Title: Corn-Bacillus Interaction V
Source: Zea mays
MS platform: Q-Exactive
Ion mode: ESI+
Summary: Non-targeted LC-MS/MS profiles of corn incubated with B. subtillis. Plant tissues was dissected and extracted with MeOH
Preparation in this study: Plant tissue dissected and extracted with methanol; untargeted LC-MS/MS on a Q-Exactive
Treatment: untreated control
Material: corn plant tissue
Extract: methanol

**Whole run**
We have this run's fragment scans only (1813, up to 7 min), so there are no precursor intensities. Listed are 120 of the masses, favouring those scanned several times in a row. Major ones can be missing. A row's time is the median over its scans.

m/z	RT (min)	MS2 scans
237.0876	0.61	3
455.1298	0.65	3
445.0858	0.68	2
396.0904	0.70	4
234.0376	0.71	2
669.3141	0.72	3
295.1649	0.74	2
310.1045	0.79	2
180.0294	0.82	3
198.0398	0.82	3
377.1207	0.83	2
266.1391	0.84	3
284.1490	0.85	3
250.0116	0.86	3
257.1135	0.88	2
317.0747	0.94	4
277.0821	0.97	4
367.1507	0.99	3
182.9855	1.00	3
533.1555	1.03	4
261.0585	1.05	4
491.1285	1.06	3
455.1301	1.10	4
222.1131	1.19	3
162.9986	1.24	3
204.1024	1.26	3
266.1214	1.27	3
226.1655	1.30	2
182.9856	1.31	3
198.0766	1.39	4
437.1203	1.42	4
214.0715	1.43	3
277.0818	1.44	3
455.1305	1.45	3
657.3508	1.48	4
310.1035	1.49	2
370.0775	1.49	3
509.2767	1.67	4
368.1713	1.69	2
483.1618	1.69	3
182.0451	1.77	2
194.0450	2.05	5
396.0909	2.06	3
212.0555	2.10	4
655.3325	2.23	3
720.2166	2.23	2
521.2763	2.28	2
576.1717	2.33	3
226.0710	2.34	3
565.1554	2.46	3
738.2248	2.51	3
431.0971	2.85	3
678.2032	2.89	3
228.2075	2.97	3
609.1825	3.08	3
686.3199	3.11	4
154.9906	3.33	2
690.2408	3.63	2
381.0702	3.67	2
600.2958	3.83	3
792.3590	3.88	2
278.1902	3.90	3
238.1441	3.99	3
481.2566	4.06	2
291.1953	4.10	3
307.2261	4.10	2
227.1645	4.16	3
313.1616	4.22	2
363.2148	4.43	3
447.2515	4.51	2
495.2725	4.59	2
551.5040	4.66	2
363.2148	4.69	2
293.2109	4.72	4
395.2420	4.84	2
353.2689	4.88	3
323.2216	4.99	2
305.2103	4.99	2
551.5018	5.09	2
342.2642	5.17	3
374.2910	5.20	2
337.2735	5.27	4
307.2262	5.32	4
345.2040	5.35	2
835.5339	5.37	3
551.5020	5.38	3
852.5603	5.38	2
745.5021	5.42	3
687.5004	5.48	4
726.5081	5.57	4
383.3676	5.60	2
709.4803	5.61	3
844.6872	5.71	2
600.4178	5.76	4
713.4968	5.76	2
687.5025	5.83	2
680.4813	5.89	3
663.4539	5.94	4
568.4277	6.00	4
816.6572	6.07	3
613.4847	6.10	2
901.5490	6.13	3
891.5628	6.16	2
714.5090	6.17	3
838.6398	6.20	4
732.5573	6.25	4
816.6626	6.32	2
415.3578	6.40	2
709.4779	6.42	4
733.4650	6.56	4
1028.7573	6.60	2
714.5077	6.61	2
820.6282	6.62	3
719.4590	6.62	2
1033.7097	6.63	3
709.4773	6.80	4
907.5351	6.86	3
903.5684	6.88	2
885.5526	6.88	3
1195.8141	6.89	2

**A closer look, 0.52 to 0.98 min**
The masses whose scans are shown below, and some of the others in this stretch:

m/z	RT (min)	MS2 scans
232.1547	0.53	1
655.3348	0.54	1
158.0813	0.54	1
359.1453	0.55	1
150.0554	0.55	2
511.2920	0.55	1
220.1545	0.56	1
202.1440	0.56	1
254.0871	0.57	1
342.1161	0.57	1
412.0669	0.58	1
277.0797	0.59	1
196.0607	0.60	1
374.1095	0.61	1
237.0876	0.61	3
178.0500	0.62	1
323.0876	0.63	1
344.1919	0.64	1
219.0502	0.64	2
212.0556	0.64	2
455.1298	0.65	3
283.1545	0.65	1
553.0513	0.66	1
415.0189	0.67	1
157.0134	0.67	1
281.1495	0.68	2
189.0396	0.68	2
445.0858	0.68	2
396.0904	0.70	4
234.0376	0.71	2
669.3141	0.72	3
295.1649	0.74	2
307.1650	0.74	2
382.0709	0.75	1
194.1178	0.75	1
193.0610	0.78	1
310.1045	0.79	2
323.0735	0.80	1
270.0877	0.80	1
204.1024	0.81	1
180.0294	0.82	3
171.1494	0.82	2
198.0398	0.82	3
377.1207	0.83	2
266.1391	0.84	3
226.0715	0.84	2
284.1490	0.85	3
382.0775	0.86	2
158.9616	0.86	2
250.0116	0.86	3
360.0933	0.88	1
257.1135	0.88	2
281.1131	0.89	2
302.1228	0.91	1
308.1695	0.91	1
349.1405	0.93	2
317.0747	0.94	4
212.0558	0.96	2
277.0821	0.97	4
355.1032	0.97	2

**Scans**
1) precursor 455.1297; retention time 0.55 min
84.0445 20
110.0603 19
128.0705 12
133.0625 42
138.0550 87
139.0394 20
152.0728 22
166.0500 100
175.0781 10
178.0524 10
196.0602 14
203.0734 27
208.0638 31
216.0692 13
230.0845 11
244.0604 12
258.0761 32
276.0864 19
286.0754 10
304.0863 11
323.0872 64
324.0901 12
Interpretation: Neutral losses: C5H8O4 to 323.0872. Small ions: 139.0394 C7H7O3+, 110.0603 C6H8NO+, 84.0445 C4H6NO+.

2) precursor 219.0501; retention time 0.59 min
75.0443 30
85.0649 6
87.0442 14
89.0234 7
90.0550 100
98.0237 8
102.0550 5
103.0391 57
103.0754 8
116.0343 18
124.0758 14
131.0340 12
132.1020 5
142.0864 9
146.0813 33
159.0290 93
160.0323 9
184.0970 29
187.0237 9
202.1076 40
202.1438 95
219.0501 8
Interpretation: Tentative composition C8H11O7+. A better scan would help confirm this. Much of the strong signal is not assigned to this ion.

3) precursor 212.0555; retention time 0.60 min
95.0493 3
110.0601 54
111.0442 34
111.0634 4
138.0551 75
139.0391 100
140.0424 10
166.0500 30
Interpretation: Likely DIMBOA, COc1ccc2c(c1)OC(O)C(=O)N2O (C9H9NO5, [M+H]+). Confidence 0.74.
Candidates for C9H9NO5 [M+H]+, with the chance of each: DIMBOA, COc1ccc2c(c1)OC(O)C(=O)N2O, p=0.74; 2,5-dihydroxy-7-methoxy-4H-1,4-benzoxazin-3-one, COc1cc(O)c2c(c1)OC(O)C(=O)N2, p=0.03; something else, p=0.23
Fragment ions: 166.0500 = C8H8NO3+ loss of CH2O2; 139.0391 = C7H7O3+ loss of C2H3NO2; 138.0551 = C7H8NO2+ loss of C2H2O3; 111.0442 = C6H7O2+ loss of C3H3NO3; 110.0601 = C6H8NO+ loss of C3H2O4

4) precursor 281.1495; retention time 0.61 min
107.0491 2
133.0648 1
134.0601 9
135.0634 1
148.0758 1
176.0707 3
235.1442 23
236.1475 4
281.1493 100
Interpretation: Tentative composition C14H21N2O4+. Confidence 0.90. Likely class: Carboxylic acids and derivatives.
Fragment ions: 281.1493 = C14H21N2O4+ (precursor); 235.1442 = C13H19N2O2+ loss of CH2O2; 176.0707 = C10H10NO2+ loss of C4H11NO2; 134.0601 = C8H8NO+ loss of C6H13NO3; 133.0648 = C9H9O+ loss of C5H12N2O3; 107.0491 = C7H7O+ loss of C7H14N2O3

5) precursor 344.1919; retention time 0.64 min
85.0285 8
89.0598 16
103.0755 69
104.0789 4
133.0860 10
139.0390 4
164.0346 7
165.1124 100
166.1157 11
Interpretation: Likely formula C13H26O9 ([M+NH4]+, ion C13H30NO9+). Confidence 1.00. Likely class: Organooxygen compounds.
Candidates for C13H26O9 [M+NH4]+, with the chance of each: COCCOCCOCCOC1OC(CO)C(O)C(O)C1O (in silico), p=0.20; something else, p=0.80
Fragment ions: 165.1124 = C7H17O4+ loss of C6H13NO5; 164.0346 = C8H6NO3+; 133.0860 = C6H13O3+; 103.0755 = C5H11O2+; 89.0598 = C4H9O2+; 85.0285 = C4H5O2+

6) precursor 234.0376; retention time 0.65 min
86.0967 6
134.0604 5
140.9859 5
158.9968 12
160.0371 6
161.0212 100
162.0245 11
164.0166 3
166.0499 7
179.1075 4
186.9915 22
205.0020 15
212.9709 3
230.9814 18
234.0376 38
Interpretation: Appears at about the same time as scan 3, and together they fit one molecule, C9H9NO5, as [M+H]+ there and [M+Na]+ here. So this ion is probably C9H9NNaO5+.
Fragment ions: 234.0376 = C9H9NNaO5+ (precursor); 166.0499 = C8H8NO3+ loss of CHNaO2; 161.0212 = C7H6NaO3+ loss of C2H3NO2; 160.0371 = C7H7NNaO2+ loss of C2H2O3

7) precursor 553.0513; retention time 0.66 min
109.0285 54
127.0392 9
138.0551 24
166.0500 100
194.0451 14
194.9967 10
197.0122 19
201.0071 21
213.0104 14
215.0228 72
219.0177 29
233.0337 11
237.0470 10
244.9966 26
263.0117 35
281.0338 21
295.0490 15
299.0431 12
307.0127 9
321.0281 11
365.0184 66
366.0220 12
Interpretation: Small ions: 127.0392 C6H7O3+.

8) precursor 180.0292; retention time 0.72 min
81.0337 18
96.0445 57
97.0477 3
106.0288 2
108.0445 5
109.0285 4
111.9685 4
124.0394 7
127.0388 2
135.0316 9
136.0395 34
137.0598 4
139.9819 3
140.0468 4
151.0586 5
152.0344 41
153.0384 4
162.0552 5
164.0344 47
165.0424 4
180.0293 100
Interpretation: The ion is C8H6NO4+. Confidence 0.98.
Candidates, with the chance of each: 7-hydroxy-4H-1,4-benzoxazine-2,3-dione, O=c1[nH]c2ccc(O)cc2oc1=O as [M+H]+, p=0.09; TRIBOA, O=C1C(O)Oc2cc(O)ccc2N1O as [M+H-H2O]+, p=0.06; something else, p=0.85
Fragment ions: 180.0293 = C8H6NO4+ (precursor); 152.0344 = C7H6NO3+ loss of CO; 136.0395 = C7H6NO2+ loss of CO2; 135.0316 = C7H5NO2+•; 124.0394 = C6H6NO2+ loss of C2O2; 109.0285 = C6H5O2+ loss of C2HNO2; 108.0445 = C6H6NO+ loss of C2O3; 96.0445 = C5H6NO+ loss of C3O3; 81.0337 = C5H5O+ loss of C3HNO3

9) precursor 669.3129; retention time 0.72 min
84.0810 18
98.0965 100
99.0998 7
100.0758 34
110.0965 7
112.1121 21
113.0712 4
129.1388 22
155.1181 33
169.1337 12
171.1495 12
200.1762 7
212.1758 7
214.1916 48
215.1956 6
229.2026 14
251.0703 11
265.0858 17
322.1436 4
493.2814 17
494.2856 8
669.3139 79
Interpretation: Likely formula C34H44N4O10 ([M+H]+, ion C34H45N4O10+). Confidence 0.75.
Fragment ions: 669.3139 = C34H45N4O10+ (precursor); 493.2814 = C28H37N4O4+ loss of C6H8O6; 265.0858 = C17H13O3+; 251.0703 = C16H11O3+; 229.2026 = C11H25N4O+; 214.1916 = C11H24N3O+; 212.1758 = C11H22N3O+; 200.1762 = C10H22N3O+; 171.1495 = C9H19N2O+; 169.1337 = C9H17N2O+; 155.1181 = C8H15N2O+; 129.1388 = C7H17N2+; 113.0712 = C5H9N2O+; 112.1121 = C7H14N+; 110.0965 = C7H12N+; 100.0758 = C5H10NO+; 98.0965 = C6H12N+; 84.0810 = C5H10N+

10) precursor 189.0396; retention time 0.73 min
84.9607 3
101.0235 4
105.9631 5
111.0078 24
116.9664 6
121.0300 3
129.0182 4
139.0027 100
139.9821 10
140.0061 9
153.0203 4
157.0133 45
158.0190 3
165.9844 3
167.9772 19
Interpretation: Likely formula C7H8O6 ([M+H]+, ion C7H9O6+). Confidence 0.97. Likely class: Carboxylic acids and derivatives.
Candidates for C7H8O6 [M+H]+, with the chance of each: 2-(methoxycarbonylmethyl)but-2-enedioic acid, COC(=O)CC(=CC(=O)O)C(=O)O, p=0.21; 3-(methoxycarbonyl)pent-2-enedioic acid, COC(=O)C(=CC(=O)O)CC(=O)O, p=0.10; something else, p=0.69
Fragment ions: 157.0133 = C6H5O5+ loss of CH4O; 129.0182 = C5H5O4+ loss of C2H4O2; 111.0078 = C5H3O3+ loss of C2H6O3; 101.0235 = C4H5O3+ loss of C3H4O3

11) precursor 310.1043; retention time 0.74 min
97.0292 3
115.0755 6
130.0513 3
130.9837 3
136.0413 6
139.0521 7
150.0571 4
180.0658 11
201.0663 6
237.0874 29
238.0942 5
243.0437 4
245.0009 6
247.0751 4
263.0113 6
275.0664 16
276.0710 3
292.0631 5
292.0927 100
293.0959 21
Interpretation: Tentative formulas, best first: C13H16N3O6+, score 0.18. Neutral losses: H2O + NH3 to 275.0664. Small ions: 115.0755 C6H11O2+.

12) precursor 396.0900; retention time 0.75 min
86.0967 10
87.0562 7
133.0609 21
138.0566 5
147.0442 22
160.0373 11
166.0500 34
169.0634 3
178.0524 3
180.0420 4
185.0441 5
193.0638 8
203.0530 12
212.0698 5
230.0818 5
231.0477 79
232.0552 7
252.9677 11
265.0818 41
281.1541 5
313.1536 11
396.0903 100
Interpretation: Likely DIMBOA + O-Hex, COc1ccc2c(c1)OC(OC1OC(CO)C(O)C(O)C1O)C(=O)N2O or a close isomer (C15H19NO10, [M+Na]+). A better scan would help confirm this. Confidence 0.75.
Fragment ions: 396.0903 = C15H19NNaO10+ (precursor); 231.0477 = C7H12NaO7+ loss of C8H7NO3; 230.0818 = C13H12NO3+; 212.0698 = C13H10NO2+; 203.0530 = C6H12NaO6+ loss of C9H7NO4; 185.0441 = C8H9O5+; 180.0420 = C10H7NNaO+; 166.0500 = C8H8NO3+; 160.0373 = C7H7NNaO2+; 147.0442 = C9H7O2+; 86.0967 = C5H12N+

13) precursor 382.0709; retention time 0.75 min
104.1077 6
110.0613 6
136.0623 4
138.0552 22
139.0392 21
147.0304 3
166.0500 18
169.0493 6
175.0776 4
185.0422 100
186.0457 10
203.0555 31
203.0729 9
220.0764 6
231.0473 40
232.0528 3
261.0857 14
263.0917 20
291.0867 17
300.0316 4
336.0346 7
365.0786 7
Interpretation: Tentative formulas, best first: C15H16N3O7S+, score 0.72. If right, neutral C15H15N3O7S, [M+H]+. Under C15H16N3O7S+: fragments: 263.0917 C14H15O5+, 231.0473 C13H11O2S+, 203.0555 C8H11O6+, 185.0422 C12H9S+, 169.0493 C8H9O4+, 166.0500 C8H8NO3+, 139.0392 C7H7O3+, 138.0552 C7H8NO2+.

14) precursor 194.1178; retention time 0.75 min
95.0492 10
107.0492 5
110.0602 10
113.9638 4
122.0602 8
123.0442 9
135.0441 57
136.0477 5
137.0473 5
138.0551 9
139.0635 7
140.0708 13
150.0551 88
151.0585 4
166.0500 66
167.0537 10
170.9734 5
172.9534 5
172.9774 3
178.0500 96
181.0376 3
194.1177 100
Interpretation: The ion is C11H16NO2+. A better scan would help confirm this. Confidence 0.96.
Fragment ions: 194.1177 = C11H16NO2+ (precursor); 150.0551 = C8H8NO2+ loss of C3H8; 140.0708 = C7H10NO2+ loss of C4H6; 138.0551 = C7H8NO2+ loss of C4H8; 135.0441 = C8H7O2+ loss of C3H9N; 123.0442 = C7H7O2+ loss of C4H9N; 122.0602 = C7H8NO+ loss of C4H8O; 110.0602 = C6H8NO+ loss of C5H8O; 107.0492 = C7H7O+ loss of C4H9NO; 95.0492 = C6H7O+ loss of C5H9NO

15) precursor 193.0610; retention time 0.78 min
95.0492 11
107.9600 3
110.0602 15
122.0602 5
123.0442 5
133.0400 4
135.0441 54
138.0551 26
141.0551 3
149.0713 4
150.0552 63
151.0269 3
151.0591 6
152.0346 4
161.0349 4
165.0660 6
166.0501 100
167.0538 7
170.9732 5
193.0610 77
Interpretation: Likely formula C9H8N2O3 ([M+H]+, ion C9H9N2O3+). Confidence 0.85.
Fragment ions: 193.0610 = C9H9N2O3+ (precursor); 166.0501 = C8H8NO3+ loss of HCN; 165.0660 = C8H9N2O2+ loss of CO; 150.0552 = C8H8NO2+ loss of HNCO; 149.0713 = C8H9N2O+ loss of CO2; 138.0551 = C7H8NO2+ loss of C2HNO; 135.0441 = C8H7O2+ loss of CH2N2O; 123.0442 = C7H7O2+ loss of C2H2N2O; 122.0602 = C7H8NO+ loss of C2HNO2; 110.0602 = C6H8NO+ loss of C3HNO2; 95.0492 = C6H7O+ loss of C3H2N2O2

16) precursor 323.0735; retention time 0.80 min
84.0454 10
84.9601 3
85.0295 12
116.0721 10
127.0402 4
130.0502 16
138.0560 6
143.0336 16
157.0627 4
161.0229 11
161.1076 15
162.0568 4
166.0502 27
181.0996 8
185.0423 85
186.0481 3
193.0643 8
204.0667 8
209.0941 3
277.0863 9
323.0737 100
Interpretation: Likely formula C13H16O8 ([M+Na]+, ion C13H16NaO8+). Confidence 0.96. Likely class: Organooxygen compounds.
Fragment ions: 323.0737 = C13H16NaO8+ (precursor); 185.0423 = C6H10NaO5+ loss of C7H6O3; 161.0229 = C9H5O3+; 157.0627 = C9H10NaO+ loss of C4H6O7; 143.0336 = C6H7O4+ loss of C7H9NaO4; 85.0295 = C4H5O2+

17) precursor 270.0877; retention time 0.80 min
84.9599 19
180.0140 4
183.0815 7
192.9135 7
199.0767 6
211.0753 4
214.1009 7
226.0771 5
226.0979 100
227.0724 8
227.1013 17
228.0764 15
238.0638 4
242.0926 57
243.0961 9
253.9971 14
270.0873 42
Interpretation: Tentative formulas, best first: C14H12N3O3+, score 0.17. Neutral losses: CO to 242.0926, C2H2O to 228.0764, CO2 to 226.0979.

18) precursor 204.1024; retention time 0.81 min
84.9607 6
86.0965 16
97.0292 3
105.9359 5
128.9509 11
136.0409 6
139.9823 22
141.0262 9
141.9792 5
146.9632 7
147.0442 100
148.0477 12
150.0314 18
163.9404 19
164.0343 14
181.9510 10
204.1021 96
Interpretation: Tentative composition C12H14NO2+.

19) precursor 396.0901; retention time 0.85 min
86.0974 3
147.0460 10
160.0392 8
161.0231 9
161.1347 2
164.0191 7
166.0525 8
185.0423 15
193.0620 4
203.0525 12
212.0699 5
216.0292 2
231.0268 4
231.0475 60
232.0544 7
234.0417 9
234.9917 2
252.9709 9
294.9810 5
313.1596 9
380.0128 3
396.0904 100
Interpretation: Tentatively DIMBOA + O-Hex, COc1ccc2c(c1)OC(OC1OC(CO)C(O)C(O)C1O)C(=O)N2O or a related isomer (C15H19NO10, [M+Na]+). A better scan would help confirm this. Confidence 0.63.
Fragment ions: 396.0904 = C15H19NNaO10+ (precursor); 231.0475 = C7H12NaO7+ loss of C8H7NO3; 231.0268 = C10H8NaO5+ loss of C5H11NO5; 212.0699 = C13H10NO2+; 203.0525 = C6H12NaO6+ loss of C9H7NO4; 193.0620 = C12H10NaO+; 185.0423 = C6H10NaO5+; 164.0191 = C4H6NO6+; 161.0231 = C9H5O3+; 160.0392 = C9H6NO2+; 86.0974 = C5H12N+

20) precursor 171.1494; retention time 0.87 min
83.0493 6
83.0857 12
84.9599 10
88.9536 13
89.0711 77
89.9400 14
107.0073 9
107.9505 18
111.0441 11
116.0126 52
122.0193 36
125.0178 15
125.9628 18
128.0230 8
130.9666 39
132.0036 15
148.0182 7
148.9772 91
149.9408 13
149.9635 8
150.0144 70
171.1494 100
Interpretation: Tentative composition C9H19N2O+. A better scan would help confirm this. Much of the strong signal is not assigned to this ion.

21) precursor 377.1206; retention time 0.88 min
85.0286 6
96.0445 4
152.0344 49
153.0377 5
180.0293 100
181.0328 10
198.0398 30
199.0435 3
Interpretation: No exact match. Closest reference: HMBOA + O-Hex, COc1ccc2c(c1)OC(OC1OC(CO)C(O)C(O)C1O)C(=O)N2 ([M+NH4]+ 375.1398), shifted by +1.9793 (+O -CH2). Likely C14H17NO10, observed as [M+NH4]+. The scaffold is a hypothesis.
Fragment ions: 198.0398 = C8H8NO5+ loss of C6H13NO5; 180.0293 = C8H6NO4+ loss of C6H15NO6; 152.0344 = C7H6NO3+; 85.0286 = C4H5O2+

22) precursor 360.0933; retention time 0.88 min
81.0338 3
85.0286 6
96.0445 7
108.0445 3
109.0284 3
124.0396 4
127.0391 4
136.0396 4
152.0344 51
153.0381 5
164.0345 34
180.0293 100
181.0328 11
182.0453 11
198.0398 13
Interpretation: Appears at about the same time as scan 21, and the two masses fit one molecule, C14H17NO10, as [M+NH4]+ there and [M+H]+ here. Tentatively TRIBOA-glucoside, O=C1C(OC2OC(CO)C(O)C(O)C2O)Oc2cc(O)ccc2N1O or a related isomer (C14H17NO10, [M+H]+). Confidence 0.54.
Fragment ions: 198.0398 = C8H8NO5+ loss of C6H10O5; 182.0453 = C8H8NO4+ loss of C6H10O6; 180.0293 = C8H6NO4+ loss of C6H12O6; 164.0345 = C8H6NO3+ loss of C6H12O7; 152.0344 = C7H6NO3+; 136.0396 = C7H6NO2+; 124.0396 = C6H6NO2+; 96.0445 = C5H6NO+; 85.0286 = C4H5O2+

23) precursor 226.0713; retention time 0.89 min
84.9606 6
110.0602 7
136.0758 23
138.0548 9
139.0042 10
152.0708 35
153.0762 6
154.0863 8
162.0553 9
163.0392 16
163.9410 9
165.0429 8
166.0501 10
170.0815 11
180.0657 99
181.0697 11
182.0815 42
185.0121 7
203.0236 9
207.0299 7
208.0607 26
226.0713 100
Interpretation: Likely formula C10H11NO5 ([M+H]+, ion C10H12NO5+). Confidence 0.90.
Fragment ions: 226.0713 = C10H12NO5+ (precursor); 208.0607 = C10H10NO4+ loss of H2O; 182.0815 = C9H12NO3+ loss of CO2; 180.0657 = C9H10NO3+ loss of CH2O2; 170.0815 = C8H12NO3+ loss of C2O2; 166.0501 = C8H8NO3+ loss of C2H4O2; 163.0392 = C9H7O3+ loss of CH5NO2; 162.0553 = C9H8NO2+ loss of CH2O2 + H2O; 154.0863 = C8H12NO2+ loss of C2O3; 152.0708 = C8H10NO2+ loss of C2H2O3; 138.0548 = C7H8NO2+ loss of C3H4O3; 136.0758 = C8H10NO+ loss of C2H2O4; 110.0602 = C6H8NO+ loss of C4H4O4

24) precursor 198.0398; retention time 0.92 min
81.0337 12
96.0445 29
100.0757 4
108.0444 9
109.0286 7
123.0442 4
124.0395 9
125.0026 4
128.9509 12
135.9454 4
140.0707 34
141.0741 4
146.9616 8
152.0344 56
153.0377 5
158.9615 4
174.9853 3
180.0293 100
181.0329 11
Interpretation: Likely formula C8H7NO5 ([M+H]+, ion C8H8NO5+). Confidence 0.92.
Candidates for C8H7NO5 [M+H]+, with the chance of each: TRIBOA, O=C1C(O)Oc2cc(O)ccc2N1O, p=0.20; something else, p=0.80
Fragment ions: 180.0293 = C8H6NO4+ loss of H2O; 152.0344 = C7H6NO3+ loss of CH2O2; 124.0395 = C6H6NO2+ loss of C2H2O3; 123.0442 = C7H7O2+ loss of CHNO3; 109.0286 = C6H5O2+ loss of C2H3NO3; 108.0444 = C6H6NO+ loss of C2H2O4; 96.0445 = C5H6NO+ loss of C3H2O4; 81.0337 = C5H5O+ loss of C3H3NO4

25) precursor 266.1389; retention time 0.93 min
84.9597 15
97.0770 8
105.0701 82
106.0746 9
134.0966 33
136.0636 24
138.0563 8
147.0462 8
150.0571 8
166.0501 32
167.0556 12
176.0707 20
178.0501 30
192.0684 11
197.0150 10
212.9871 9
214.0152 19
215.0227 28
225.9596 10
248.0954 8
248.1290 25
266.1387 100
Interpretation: Tentative composition C14H20NO4+. Confidence 0.83.
Fragment ions: 266.1387 = C14H20NO4+ (precursor); 248.1290 = C14H18NO3+ loss of H2O; 178.0501 = C9H8NO3+ loss of C5H12O; 176.0707 = C10H10NO2+ loss of C4H10O2; 166.0501 = C8H8NO3+ loss of C6H12O; 134.0966 = C9H12N+ loss of C5H8O4; 105.0701 = C8H9+ loss of C6H11NO4

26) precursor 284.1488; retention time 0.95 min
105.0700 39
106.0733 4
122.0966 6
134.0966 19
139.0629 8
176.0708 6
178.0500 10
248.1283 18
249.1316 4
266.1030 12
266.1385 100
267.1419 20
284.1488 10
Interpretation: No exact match. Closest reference: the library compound, OCC(O)C(O)C(O)C(CO)NCCc1ccccc1 ([M+H]+ 286.1649), shifted by -2.0157 (-H2). Formula C14H21NO5, [M+H]+. The scaffold is a hypothesis.
Fragment ions: 284.1488 = C14H22NO5+ (precursor); 266.1385 = C14H20NO4+ loss of H2O; 248.1283 = C14H18NO3+ loss of 2 H2O; 134.0966 = C9H12N+ loss of C5H10O5; 122.0966 = C8H12N+ loss of C6H10O5; 105.0700 = C8H9+ loss of C6H13NO5

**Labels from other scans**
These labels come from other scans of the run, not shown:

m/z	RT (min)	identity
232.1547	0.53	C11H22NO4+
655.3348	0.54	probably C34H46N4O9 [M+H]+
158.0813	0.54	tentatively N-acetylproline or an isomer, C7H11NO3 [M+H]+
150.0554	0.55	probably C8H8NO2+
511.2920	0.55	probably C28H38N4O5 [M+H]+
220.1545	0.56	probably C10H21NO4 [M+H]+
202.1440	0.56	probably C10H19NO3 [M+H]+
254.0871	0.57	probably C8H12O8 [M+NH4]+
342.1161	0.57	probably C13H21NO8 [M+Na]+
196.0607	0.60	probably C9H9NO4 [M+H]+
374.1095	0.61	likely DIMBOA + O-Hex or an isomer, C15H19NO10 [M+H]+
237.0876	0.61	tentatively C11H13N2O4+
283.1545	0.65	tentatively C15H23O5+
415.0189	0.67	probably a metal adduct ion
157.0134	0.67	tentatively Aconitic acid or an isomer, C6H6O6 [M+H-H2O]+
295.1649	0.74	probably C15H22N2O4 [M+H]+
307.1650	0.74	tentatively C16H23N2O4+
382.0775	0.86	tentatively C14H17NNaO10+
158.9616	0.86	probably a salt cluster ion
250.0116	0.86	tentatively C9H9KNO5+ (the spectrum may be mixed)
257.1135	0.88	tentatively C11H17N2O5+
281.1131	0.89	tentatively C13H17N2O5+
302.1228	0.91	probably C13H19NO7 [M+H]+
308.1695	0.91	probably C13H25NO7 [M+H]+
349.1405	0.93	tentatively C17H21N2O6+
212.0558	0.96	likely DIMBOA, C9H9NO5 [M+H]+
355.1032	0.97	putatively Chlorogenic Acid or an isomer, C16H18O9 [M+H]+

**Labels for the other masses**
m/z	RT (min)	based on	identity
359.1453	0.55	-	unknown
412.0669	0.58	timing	probably [M+K]+ of the molecule that gives 374.1095 (likely DIMBOA + O-Hex or an isomer)
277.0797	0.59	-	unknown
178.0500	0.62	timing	probably [M+H-H2O]+ of the molecule that gives 196.0607 (C9H9NO4)
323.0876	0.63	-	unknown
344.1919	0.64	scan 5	probably C13H26O9 [M+NH4]+
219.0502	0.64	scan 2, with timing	probably [M+H-H2O]+ of the molecule that gives 254.0871 (C8H12O8)
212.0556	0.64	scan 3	likely DIMBOA, C9H9NO5 [M+H]+
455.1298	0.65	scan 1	unknown
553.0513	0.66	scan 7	unknown
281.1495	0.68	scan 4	tentatively C14H21N2O4+
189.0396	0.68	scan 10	probably C7H8O6 [M+H]+
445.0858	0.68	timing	probably [2M+Na]+ of the molecule that gives 212.0556 (likely DIMBOA)
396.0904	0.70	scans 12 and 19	likely DIMBOA + O-Hex or an isomer, C15H19NO10 [M+Na]+
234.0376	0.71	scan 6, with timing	probably [M+Na]+ of the molecule that gives 212.0556 (likely DIMBOA)
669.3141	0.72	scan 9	probably C34H44N4O10 [M+H]+
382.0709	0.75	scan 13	unknown
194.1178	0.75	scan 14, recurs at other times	probably C11H16NO2+ (perhaps background, or a peak's tail)
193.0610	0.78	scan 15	probably C9H8N2O3 [M+H]+
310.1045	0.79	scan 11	unknown
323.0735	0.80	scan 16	probably C13H16O8 [M+Na]+
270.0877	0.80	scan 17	unknown
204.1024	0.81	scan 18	tentatively C12H14NO2+
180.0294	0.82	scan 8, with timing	probably [M+H-H2O]+ of the molecule that gives 198.0398 (C8H7NO5)
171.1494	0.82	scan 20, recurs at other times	tentatively C9H19N2O+ (the spectrum may be mixed) (perhaps background, or a peak's tail)
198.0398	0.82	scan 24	probably C8H7NO5 [M+H]+
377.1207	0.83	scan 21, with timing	probably [M+NH4]+ of the molecule that gives 360.0933 (tentatively TRIBOA-glucoside or an isomer)
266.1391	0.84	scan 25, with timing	probably [M+H-H2O]+ of the molecule that gives 284.1490 (C14H21NO5)
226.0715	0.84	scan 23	probably C10H11NO5 [M+H]+
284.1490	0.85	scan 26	probably C14H21NO5 [M+H]+
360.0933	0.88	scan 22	tentatively TRIBOA-glucoside or an isomer, C14H17NO10 [M+H]+
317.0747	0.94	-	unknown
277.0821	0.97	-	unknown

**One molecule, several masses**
- At 0.57 min, 2 masses probably come from one molecule, C8H12O8: 254.0871 [M+NH4]+ and 219.0502 [M+H-H2O]+.
- At 0.60 min, 2 masses probably come from one molecule, C9H9NO4: 196.0607 [M+H]+ and 178.0500 [M+H-H2O]+.
- At 0.61 min, 2 masses probably come from one molecule, likely DIMBOA + O-Hex or an isomer (C15H19NO10): 374.1095 [M+H]+ and 412.0669 [M+K]+.
- At 0.64 min, 3 masses probably come from one molecule, likely DIMBOA (C9H9NO5): 212.0556 [M+H]+, 234.0376 [M+Na]+ and 445.0858 [2M+Na]+.
- At 0.82 min, 2 masses probably come from one molecule, C8H7NO5: 198.0398 [M+H]+ and 180.0294 [M+H-H2O]+.
- At 0.85 min, 2 masses probably come from one molecule, C14H21NO5: 284.1490 [M+H]+ and 266.1391 [M+H-H2O]+.
- At 0.88 min, 2 masses probably come from one molecule, tentatively TRIBOA-glucoside or an isomer (C14H17NO10): 360.0933 [M+H]+ and 377.1207 [M+NH4]+.